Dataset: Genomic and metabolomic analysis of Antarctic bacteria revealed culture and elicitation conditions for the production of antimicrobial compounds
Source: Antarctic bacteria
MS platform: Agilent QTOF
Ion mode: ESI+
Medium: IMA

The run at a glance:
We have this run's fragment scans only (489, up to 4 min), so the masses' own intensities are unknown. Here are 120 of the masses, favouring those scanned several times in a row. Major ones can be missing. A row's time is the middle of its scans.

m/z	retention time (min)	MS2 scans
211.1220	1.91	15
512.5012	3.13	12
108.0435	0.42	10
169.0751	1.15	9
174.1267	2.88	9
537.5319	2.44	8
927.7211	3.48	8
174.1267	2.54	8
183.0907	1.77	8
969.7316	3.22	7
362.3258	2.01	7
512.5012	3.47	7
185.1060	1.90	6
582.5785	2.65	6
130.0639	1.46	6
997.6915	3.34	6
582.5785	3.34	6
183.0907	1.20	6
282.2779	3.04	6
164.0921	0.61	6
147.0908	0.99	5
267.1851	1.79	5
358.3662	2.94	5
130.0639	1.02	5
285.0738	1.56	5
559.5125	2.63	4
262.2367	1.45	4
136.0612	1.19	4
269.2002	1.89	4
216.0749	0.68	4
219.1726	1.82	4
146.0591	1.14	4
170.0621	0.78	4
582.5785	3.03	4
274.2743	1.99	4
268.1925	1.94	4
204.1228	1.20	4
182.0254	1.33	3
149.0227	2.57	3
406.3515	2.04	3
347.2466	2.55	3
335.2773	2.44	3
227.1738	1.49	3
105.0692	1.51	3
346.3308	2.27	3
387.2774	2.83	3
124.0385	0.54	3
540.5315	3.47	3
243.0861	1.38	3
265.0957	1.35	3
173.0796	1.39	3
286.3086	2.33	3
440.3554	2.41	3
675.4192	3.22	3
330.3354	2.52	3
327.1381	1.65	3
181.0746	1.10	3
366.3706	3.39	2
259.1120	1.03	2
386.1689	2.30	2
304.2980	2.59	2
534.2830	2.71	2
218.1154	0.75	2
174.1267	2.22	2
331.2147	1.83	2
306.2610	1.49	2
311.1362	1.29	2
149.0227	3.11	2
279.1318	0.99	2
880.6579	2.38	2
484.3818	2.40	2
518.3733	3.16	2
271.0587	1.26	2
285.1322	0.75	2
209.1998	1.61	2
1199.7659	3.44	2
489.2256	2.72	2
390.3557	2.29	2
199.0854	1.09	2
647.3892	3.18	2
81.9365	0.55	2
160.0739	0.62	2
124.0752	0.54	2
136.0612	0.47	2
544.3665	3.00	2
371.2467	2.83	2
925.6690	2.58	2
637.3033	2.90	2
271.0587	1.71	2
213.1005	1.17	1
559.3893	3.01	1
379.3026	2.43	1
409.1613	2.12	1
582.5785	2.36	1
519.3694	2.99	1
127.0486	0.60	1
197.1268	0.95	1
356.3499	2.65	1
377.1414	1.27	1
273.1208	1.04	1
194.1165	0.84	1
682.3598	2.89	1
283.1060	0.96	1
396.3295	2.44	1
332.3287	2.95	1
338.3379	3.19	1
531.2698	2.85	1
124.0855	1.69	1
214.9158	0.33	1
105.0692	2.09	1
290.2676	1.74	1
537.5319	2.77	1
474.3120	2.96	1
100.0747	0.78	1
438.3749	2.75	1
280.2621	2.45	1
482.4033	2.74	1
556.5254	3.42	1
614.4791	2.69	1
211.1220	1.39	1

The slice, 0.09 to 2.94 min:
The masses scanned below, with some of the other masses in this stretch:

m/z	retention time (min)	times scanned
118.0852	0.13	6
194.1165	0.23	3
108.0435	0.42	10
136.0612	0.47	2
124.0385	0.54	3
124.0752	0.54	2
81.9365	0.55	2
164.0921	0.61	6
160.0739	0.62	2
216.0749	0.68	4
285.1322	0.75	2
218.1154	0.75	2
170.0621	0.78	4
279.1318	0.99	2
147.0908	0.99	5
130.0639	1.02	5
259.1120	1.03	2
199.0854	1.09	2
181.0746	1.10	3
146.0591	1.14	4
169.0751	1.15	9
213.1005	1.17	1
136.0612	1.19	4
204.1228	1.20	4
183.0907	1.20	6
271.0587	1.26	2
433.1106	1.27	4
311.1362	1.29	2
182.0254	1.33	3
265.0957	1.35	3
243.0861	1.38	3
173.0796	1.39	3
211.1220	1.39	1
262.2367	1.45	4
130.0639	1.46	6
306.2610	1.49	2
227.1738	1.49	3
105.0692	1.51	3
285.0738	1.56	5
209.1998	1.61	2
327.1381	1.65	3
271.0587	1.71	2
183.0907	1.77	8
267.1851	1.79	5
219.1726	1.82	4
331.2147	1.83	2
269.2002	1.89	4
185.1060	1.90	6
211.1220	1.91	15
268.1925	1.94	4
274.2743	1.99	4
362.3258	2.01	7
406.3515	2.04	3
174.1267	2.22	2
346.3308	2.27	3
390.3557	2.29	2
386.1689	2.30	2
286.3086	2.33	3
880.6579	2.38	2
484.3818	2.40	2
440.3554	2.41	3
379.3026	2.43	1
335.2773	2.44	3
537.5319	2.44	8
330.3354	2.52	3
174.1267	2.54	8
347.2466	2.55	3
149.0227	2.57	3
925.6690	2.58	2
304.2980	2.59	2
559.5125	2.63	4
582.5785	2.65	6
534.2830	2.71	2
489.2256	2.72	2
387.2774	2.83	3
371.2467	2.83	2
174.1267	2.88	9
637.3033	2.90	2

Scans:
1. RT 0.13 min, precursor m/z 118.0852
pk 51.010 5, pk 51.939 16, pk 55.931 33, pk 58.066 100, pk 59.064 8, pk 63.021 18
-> Composition C5H12NO2+; not identified further.
Assigned peaks: 58.066 = C3H8N+

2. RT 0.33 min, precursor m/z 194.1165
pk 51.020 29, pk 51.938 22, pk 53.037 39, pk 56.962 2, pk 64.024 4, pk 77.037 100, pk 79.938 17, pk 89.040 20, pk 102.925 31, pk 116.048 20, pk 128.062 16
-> Likely formula C11H15NO2 ([M+H]+, ion C11H16NO2+).
Assigned peaks: 53.037 = C4H5+; 77.037 = C6H5+; 89.040 = C7H5+; 116.048 = C8H6N+

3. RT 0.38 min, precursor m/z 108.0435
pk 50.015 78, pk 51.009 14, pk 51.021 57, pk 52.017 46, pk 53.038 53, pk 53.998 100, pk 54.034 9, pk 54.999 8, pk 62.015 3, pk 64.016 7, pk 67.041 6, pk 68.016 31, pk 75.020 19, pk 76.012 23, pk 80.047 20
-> Likely formula C6H5NO ([M+H]+, ion C6H6NO+).
Structure candidates for C6H5NO [M+H]+, most likely first: 5-methylidenepyridin-2-one, C=C1C=CC(=O)N=C1: 0.06; 3-methylidenepyridin-2-one, C=C1C=CC=NC1=O: 0.05; other: 0.89
Assigned peaks: 52.017 = C3H2N+; 53.038 = C4H5+; 53.998 = C2NO+; 54.034 = C3H4N+

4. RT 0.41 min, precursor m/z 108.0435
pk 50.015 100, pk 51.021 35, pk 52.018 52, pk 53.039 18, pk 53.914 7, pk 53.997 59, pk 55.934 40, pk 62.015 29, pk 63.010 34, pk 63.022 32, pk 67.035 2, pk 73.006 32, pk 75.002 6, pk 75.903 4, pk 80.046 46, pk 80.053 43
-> Composition C6H6NO+; not identified further.
Assigned peaks: 51.021 = C4H3+; 52.018 = C3H2N+; 53.039 = C4H5+; 53.997 = C2NO+; 63.022 = C5H3+

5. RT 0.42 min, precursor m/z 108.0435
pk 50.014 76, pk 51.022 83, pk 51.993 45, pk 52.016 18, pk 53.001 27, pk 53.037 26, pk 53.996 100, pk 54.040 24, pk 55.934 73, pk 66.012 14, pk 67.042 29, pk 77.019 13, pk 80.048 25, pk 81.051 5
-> Composition C6H6NO+; not identified further.
Assigned peaks: 51.022 = C4H3+; 53.001 = C3HO+; 53.037 = C4H5+; 53.996 = C2NO+; 80.048 = C5H6N+

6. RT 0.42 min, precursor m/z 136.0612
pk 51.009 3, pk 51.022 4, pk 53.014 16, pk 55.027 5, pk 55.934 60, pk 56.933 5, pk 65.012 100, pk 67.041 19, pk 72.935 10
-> Composition C5H6N5+; not identified further.
Assigned peaks: 53.014 = C2HN2+; 65.012 = C3HN2+

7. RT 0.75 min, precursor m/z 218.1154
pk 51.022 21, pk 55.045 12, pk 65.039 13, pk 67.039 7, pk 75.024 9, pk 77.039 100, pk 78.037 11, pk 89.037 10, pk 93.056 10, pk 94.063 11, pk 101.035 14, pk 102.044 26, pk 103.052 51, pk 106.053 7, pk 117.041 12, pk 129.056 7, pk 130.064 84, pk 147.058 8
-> Likely formula C13H15NO2 ([M+H]+, ion C13H16NO2+). Likely class: Indoles and derivatives.
Assigned peaks: 51.022 = C4H3+; 65.039 = C5H5+; 77.039 = C6H5+; 89.037 = C7H5+; 103.052 = C8H7+; 130.064 = C9H8N+

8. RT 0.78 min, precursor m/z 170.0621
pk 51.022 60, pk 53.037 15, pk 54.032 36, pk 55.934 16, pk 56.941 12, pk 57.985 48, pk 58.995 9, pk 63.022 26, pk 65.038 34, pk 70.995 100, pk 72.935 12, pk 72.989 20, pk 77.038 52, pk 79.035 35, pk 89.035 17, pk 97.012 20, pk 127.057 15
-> Composition C8H12NOS+; not identified further.
Assigned peaks: 51.022 = C4H3+; 53.037 = C4H5+; 58.995 = C2H3S+; 63.022 = C5H3+; 65.038 = C5H5+; 70.995 = C3H3S+; 77.038 = C6H5+; 127.057 = C7H11S+

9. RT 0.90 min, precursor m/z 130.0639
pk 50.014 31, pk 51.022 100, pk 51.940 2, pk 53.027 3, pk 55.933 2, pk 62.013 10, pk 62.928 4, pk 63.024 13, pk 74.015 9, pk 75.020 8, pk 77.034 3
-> [M+H]+, C9H7N, c1ccc2ncccc2c1, Quinoline [level 2].
Assigned peaks: 51.022 = C4H3+; 63.024 = C5H3+

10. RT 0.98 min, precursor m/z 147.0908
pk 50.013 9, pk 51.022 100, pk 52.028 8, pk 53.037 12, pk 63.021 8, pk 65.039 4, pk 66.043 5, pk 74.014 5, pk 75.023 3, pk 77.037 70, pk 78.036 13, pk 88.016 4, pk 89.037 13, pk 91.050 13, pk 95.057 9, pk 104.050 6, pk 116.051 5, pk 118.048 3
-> Appears at about the same time as scan 9, and together they fit one molecule, C9H7N, as [M+H]+ there and [M+NH4]+ here. So this ion is probably C9H11N2+.
Assigned peaks: 51.022 = C4H3+; 53.037 = C4H5+; 65.039 = C5H5+; 77.037 = C6H5+; 89.037 = C7H5+; 104.050 = C7H6N+

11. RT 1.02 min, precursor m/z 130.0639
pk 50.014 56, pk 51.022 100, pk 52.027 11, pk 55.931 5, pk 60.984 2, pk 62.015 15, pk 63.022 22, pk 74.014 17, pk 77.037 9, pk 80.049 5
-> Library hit: Quinoline; C9H7N; [M+H]+; c1ccc2ncccc2c1.
Assigned peaks: 51.022 = C4H3+; 63.022 = C5H3+; 77.037 = C6H5+ phenyl

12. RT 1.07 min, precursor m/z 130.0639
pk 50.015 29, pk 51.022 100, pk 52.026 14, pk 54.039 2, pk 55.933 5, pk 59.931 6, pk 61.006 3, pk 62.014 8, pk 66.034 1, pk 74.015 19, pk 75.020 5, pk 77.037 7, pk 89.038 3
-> Level 2: Quinoline | C9H7N | [M+H]+ | c1cccc2cccnc12.
Assigned peaks: 51.022 = C4H3+; 77.037 = C6H5+ phenyl

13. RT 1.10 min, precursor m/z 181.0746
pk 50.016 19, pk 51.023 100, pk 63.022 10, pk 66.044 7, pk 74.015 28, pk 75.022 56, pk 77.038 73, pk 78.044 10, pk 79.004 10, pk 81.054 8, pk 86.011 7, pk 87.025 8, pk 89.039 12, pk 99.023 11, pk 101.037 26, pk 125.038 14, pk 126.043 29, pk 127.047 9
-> Composition C12H9N2+; not identified further. May be an in-source fragment.
Assigned peaks: 51.023 = C4H3+; 63.022 = C5H3+; 77.038 = C6H5+; 89.039 = C7H5+; 101.037 = C8H5+

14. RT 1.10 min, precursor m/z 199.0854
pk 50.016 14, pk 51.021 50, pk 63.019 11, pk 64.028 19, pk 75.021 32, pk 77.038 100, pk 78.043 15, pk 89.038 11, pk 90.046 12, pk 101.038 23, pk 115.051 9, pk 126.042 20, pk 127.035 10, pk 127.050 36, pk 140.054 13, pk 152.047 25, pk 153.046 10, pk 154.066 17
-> Composition C12H11N2O+; not identified further. Another ion of the same compound would help confirm this.
Assigned peaks: 51.021 = C4H3+; 77.038 = C6H5+; 89.038 = C7H5+; 101.038 = C8H5+; 154.066 = C11H8N+

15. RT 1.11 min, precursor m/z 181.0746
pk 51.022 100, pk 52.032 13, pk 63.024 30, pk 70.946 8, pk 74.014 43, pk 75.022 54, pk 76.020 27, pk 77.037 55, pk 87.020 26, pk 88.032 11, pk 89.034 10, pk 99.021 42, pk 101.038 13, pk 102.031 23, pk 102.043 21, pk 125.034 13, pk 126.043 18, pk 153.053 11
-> Composition C12H9N2+; not identified further. May be an in-source fragment.
Assigned peaks: 51.022 = C4H3+; 63.024 = C5H3+; 77.037 = C6H5+; 101.038 = C8H5+

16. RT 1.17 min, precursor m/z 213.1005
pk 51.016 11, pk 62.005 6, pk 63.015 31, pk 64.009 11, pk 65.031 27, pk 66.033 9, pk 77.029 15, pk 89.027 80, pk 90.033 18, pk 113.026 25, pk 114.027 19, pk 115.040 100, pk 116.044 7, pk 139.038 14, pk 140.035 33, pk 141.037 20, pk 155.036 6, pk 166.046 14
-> Tentative composition C13H13N2O+. This scan alone may not settle the call.

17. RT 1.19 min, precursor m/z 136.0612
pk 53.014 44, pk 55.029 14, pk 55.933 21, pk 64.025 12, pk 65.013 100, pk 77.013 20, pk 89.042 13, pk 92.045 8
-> Composition C5H6N5+; not identified further.
Assigned peaks: 53.014 = C2HN2+; 55.029 = C2H3N2+; 65.013 = C3HN2+; 77.013 = C4HN2+

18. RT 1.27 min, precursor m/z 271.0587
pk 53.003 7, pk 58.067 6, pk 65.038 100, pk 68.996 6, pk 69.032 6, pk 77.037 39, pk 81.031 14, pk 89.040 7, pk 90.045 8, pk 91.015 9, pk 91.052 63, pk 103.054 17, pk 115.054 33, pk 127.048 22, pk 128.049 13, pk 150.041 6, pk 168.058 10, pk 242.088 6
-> Composition C15H11O5+; not identified further.
Assigned peaks: 53.003 = C3HO+; 65.038 = C5H5+; 68.996 = C3HO2+; 69.032 = C4H5O+; 77.037 = C6H5+; 89.040 = C7H5+; 91.052 = C7H7+; 103.054 = C8H7+; 115.054 = C9H7+

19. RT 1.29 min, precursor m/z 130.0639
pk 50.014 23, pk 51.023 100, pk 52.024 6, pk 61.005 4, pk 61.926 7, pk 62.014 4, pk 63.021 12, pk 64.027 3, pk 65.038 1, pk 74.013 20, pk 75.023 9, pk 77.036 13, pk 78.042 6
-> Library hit: Quinoline; C9H7N; [M+H]+; c1ccc2ncccc2c1.
Assigned peaks: 51.023 = C4H3+

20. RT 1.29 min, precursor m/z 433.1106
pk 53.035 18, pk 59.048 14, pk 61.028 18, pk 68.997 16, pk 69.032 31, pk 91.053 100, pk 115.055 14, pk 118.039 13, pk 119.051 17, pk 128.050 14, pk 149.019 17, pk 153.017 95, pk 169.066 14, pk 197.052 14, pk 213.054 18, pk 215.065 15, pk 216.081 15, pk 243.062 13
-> Composition C21H21O10+; not identified further.
Assigned peaks: 59.048 = C3H7O+; 61.028 = C2H5O2+; 68.997 = C3HO2+; 69.032 = C4H5O+; 91.053 = C7H7+; 115.055 = C9H7+; 153.017 = C7H5O4+; 213.054 = C13H9O3+; 243.062 = C14H11O4+

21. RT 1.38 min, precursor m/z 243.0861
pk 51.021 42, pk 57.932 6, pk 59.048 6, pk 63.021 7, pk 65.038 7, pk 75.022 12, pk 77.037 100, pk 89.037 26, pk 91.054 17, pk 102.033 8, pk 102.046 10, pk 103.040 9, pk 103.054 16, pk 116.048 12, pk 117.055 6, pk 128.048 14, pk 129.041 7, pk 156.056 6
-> [M+H]+ of C12H10N4O2. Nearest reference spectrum lumichrome, Cc1cc2nc3[nH]c(=O)[nH]c(=O)c3nc2cc1C; the fit is partial, so an isomer is as likely.
Assigned peaks: 51.021 = C4H3+; 63.021 = C5H3+; 65.038 = C5H5+; 77.037 = C6H5+; 89.037 = C7H5+; 91.054 = C7H7+; 102.033 = C7H4N+; 103.054 = C8H7+; 116.048 = C8H6N+; 128.048 = C9H6N+; 156.056 = C9H6N3+

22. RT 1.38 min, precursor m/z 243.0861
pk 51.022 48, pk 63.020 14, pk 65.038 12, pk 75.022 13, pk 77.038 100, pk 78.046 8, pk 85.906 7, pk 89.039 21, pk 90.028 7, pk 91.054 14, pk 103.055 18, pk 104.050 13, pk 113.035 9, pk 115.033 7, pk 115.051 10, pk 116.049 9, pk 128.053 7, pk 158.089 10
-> Level 3: C12H10N4O2 | [M+H]+ | lumichrome or isomer | c1c(C)c(C)cc2nc3c(=O)[nH]c(=O)[nH]c3nc12.
Assigned peaks: 51.022 = C4H3+; 65.038 = C5H5+; 77.038 = C6H5+; 89.039 = C7H5+; 91.054 = C7H7+; 103.055 = C8H7+; 104.050 = C7H6N+; 116.049 = C8H6N+

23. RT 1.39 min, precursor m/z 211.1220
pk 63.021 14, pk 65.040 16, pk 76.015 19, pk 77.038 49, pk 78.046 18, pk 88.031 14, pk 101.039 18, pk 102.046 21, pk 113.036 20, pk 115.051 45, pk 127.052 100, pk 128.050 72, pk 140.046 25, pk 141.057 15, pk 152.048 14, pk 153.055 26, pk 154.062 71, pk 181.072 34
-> Tentative composition C14H15N2+. This scan alone may not settle the call. Some main peaks are unassigned, so the spectrum may be mixed.

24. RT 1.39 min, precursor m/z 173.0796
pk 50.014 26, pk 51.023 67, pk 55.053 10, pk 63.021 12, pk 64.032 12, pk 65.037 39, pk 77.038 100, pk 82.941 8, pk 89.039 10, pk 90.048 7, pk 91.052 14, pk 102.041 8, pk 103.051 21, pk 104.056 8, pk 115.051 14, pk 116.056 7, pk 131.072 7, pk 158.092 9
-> Likely formula C8H12O4 ([M+H]+, ion C8H13O4+). This scan alone may not settle the call.
Assigned peaks: 51.023 = C4H3+; 55.053 = C4H7+; 65.037 = C5H5+; 77.038 = C6H5+; 89.039 = C7H5+

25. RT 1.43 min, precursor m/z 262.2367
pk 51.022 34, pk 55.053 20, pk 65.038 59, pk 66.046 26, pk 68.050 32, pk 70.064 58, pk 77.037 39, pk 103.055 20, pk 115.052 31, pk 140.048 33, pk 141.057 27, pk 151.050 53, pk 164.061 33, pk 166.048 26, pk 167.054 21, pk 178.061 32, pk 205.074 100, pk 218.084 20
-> Composition C14H32NO3+; not identified further. This scan alone may not settle the call. Some main peaks are unassigned, so the spectrum may be mixed.

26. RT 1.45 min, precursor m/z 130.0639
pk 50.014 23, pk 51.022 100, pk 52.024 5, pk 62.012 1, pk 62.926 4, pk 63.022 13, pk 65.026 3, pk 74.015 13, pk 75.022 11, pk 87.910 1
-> C9H7N, [M+H]+: Quinoline or an isomer (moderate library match). c1ccc2cccnc2c1.
Assigned peaks: 51.022 = C4H3+; 63.022 = C5H3+

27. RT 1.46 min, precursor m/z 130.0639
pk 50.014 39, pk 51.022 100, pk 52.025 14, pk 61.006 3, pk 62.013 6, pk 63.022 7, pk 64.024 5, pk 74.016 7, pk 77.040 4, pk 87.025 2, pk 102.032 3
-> [M+H]+ of Quinoline (C9H7N); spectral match. c1ccc2ncccc2c1.
Assigned peaks: 51.022 = C4H3+; 63.022 = C5H3+

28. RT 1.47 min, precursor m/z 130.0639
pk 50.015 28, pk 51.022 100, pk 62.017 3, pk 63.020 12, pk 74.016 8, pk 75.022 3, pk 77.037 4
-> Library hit: Quinoline; C9H7N; [M+H]+; c12ccccc1cccn2.
Assigned peaks: 51.022 = C4H3+; 77.037 = C6H5+ phenyl

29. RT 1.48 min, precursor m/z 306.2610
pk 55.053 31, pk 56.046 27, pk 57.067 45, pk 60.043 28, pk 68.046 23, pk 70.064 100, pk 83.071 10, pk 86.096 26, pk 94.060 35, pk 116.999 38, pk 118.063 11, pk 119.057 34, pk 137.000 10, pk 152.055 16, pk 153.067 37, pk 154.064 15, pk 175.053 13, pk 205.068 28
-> Tentative composition C16H36NO4+. This scan alone may not settle the call.

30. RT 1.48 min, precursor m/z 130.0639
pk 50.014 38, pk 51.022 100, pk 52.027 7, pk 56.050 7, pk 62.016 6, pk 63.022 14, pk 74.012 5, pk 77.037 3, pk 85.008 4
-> Putatively Quinoline (C9H7N, [M+H]+): c1ccc2ncccc2c1.
Assigned peaks: 51.022 = C4H3+; 63.022 = C5H3+; 77.037 = C6H5+ phenyl

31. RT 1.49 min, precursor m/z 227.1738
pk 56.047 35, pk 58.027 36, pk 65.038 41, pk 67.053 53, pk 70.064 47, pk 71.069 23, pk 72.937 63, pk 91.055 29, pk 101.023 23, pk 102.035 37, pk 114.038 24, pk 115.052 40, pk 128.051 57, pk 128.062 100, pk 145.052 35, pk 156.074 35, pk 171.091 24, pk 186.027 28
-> Tentative composition C12H23N2O2+. This scan alone may not settle the call. Some main peaks are unassigned, so the spectrum may be mixed.

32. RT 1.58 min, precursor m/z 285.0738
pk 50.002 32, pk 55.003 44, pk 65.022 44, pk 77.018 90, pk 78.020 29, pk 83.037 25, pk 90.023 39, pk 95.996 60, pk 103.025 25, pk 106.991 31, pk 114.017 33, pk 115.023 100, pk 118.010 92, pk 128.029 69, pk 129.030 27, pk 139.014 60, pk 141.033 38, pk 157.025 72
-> Composition C16H13O5+; not identified further. This scan alone may not settle the call. Some main peaks are unassigned, so the spectrum may be mixed.

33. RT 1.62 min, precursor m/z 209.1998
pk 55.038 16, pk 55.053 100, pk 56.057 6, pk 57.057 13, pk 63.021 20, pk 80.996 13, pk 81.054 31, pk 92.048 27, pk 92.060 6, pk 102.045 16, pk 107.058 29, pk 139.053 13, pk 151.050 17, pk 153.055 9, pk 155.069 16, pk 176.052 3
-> Composition C13H25N2+; not identified further. This scan alone may not settle the call. Some main peaks are unassigned, so the spectrum may be mixed.

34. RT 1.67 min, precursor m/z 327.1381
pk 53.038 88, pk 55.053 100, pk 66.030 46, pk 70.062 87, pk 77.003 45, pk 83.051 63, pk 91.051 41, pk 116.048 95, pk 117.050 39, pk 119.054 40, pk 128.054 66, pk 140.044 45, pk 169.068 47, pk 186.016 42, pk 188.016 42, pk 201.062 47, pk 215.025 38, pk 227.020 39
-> By mass alone: 140.044 C5H6N3O2+, 55.053 C4H7+. Formula: undetermined. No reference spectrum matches.

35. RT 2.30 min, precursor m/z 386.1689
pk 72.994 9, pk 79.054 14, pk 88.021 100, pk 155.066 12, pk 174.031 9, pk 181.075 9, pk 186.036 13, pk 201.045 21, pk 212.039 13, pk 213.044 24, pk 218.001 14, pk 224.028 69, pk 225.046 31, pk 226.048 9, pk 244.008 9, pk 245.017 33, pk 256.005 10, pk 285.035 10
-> Formula: undetermined. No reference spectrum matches.

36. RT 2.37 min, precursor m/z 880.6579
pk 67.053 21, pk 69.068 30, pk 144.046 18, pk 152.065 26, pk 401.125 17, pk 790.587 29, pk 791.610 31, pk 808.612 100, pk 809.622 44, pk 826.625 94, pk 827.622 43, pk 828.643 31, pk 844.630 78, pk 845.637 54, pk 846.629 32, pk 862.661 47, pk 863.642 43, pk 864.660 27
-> Neutral losses: 3 H2O to 826.625. By mass alone: 69.068 C5H9+. Formula: undetermined. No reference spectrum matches.

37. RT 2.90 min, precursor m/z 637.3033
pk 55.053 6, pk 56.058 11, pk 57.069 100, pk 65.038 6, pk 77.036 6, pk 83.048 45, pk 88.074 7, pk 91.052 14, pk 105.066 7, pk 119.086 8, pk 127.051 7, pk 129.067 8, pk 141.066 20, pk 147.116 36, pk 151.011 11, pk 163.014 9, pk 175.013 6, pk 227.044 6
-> By mass alone: 147.116 C11H15+, 88.074 C4H10NO+, 57.069 C4H9+, 55.053 C4H7+. Formula: undetermined. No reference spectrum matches.

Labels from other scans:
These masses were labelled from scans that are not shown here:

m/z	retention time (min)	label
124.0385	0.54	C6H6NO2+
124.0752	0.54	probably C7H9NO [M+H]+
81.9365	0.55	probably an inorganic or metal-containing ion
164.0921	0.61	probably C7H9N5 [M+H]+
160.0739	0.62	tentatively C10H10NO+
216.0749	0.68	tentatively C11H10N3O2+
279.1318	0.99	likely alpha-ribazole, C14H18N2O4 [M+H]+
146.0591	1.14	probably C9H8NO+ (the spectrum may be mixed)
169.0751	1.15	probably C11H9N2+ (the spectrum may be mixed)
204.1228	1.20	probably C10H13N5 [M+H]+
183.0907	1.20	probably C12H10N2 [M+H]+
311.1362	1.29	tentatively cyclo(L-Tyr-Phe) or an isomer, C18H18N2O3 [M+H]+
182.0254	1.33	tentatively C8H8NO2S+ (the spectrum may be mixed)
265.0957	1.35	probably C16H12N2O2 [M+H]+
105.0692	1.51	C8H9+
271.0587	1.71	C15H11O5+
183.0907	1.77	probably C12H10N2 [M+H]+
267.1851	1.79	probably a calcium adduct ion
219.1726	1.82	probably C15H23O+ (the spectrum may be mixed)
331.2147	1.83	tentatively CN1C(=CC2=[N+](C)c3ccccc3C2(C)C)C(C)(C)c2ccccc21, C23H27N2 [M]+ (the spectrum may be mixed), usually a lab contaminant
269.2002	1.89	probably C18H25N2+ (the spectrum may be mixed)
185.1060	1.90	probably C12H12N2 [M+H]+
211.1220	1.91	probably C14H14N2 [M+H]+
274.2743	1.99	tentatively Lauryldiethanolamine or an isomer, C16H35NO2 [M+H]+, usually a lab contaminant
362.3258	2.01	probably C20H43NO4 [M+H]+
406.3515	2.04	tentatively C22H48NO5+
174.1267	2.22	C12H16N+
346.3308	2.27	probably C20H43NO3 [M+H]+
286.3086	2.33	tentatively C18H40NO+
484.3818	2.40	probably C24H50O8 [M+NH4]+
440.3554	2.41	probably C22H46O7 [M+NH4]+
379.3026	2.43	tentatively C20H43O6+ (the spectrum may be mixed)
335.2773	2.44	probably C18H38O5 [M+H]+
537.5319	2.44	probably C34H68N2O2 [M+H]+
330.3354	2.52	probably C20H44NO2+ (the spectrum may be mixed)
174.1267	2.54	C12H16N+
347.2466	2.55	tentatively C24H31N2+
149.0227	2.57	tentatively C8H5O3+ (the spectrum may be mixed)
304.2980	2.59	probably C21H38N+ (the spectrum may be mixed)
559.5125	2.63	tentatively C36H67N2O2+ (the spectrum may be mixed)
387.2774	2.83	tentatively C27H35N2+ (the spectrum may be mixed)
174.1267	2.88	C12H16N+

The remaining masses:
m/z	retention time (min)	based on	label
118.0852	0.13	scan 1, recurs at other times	C5H12NO2+ (perhaps background, or a peak's tail)
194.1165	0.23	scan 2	probably C11H15NO2 [M+H]+
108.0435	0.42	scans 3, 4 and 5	probably C6H5NO [M+H]+
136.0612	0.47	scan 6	C5H6N5+
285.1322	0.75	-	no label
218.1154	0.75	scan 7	probably C13H15NO2 [M+H]+
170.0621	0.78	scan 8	C8H12NOS+
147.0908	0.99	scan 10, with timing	probably [M+NH4]+ of the molecule that gives 130.0639 (putatively Quinoline)
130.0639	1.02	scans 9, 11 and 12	putatively Quinoline, C9H7N [M+H]+
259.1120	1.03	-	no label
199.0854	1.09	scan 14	probably C12H11N2O+
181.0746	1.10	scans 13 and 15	C12H9N2+
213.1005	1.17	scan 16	tentatively C13H13N2O+
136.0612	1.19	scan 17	C5H6N5+
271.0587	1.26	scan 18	C15H11O5+
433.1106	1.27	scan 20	C21H21O10+
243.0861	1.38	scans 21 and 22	tentatively lumichrome or an isomer, C12H10N4O2 [M+H]+
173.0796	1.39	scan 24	probably C8H12O4 [M+H]+
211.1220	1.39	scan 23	tentatively C14H15N2+ (the spectrum may be mixed)
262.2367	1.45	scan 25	probably C14H32NO3+ (the spectrum may be mixed)
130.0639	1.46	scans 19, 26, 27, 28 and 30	putatively Quinoline, C9H7N [M+H]+
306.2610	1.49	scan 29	tentatively C16H36NO4+
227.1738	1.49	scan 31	tentatively C12H23N2O2+ (the spectrum may be mixed)
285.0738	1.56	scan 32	probably C16H13O5+ (the spectrum may be mixed)
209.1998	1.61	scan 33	probably C13H25N2+ (the spectrum may be mixed)
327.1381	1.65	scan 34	no label
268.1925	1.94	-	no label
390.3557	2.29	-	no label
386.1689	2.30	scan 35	no label
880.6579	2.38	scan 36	no label
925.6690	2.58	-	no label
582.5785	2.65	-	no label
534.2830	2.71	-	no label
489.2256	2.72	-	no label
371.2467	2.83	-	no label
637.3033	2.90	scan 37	no label

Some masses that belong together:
- At 1.02 min, 2 masses probably come from one molecule, putatively Quinoline (C9H7N): 130.0639 [M+H]+ and 147.0908 [M+NH4]+.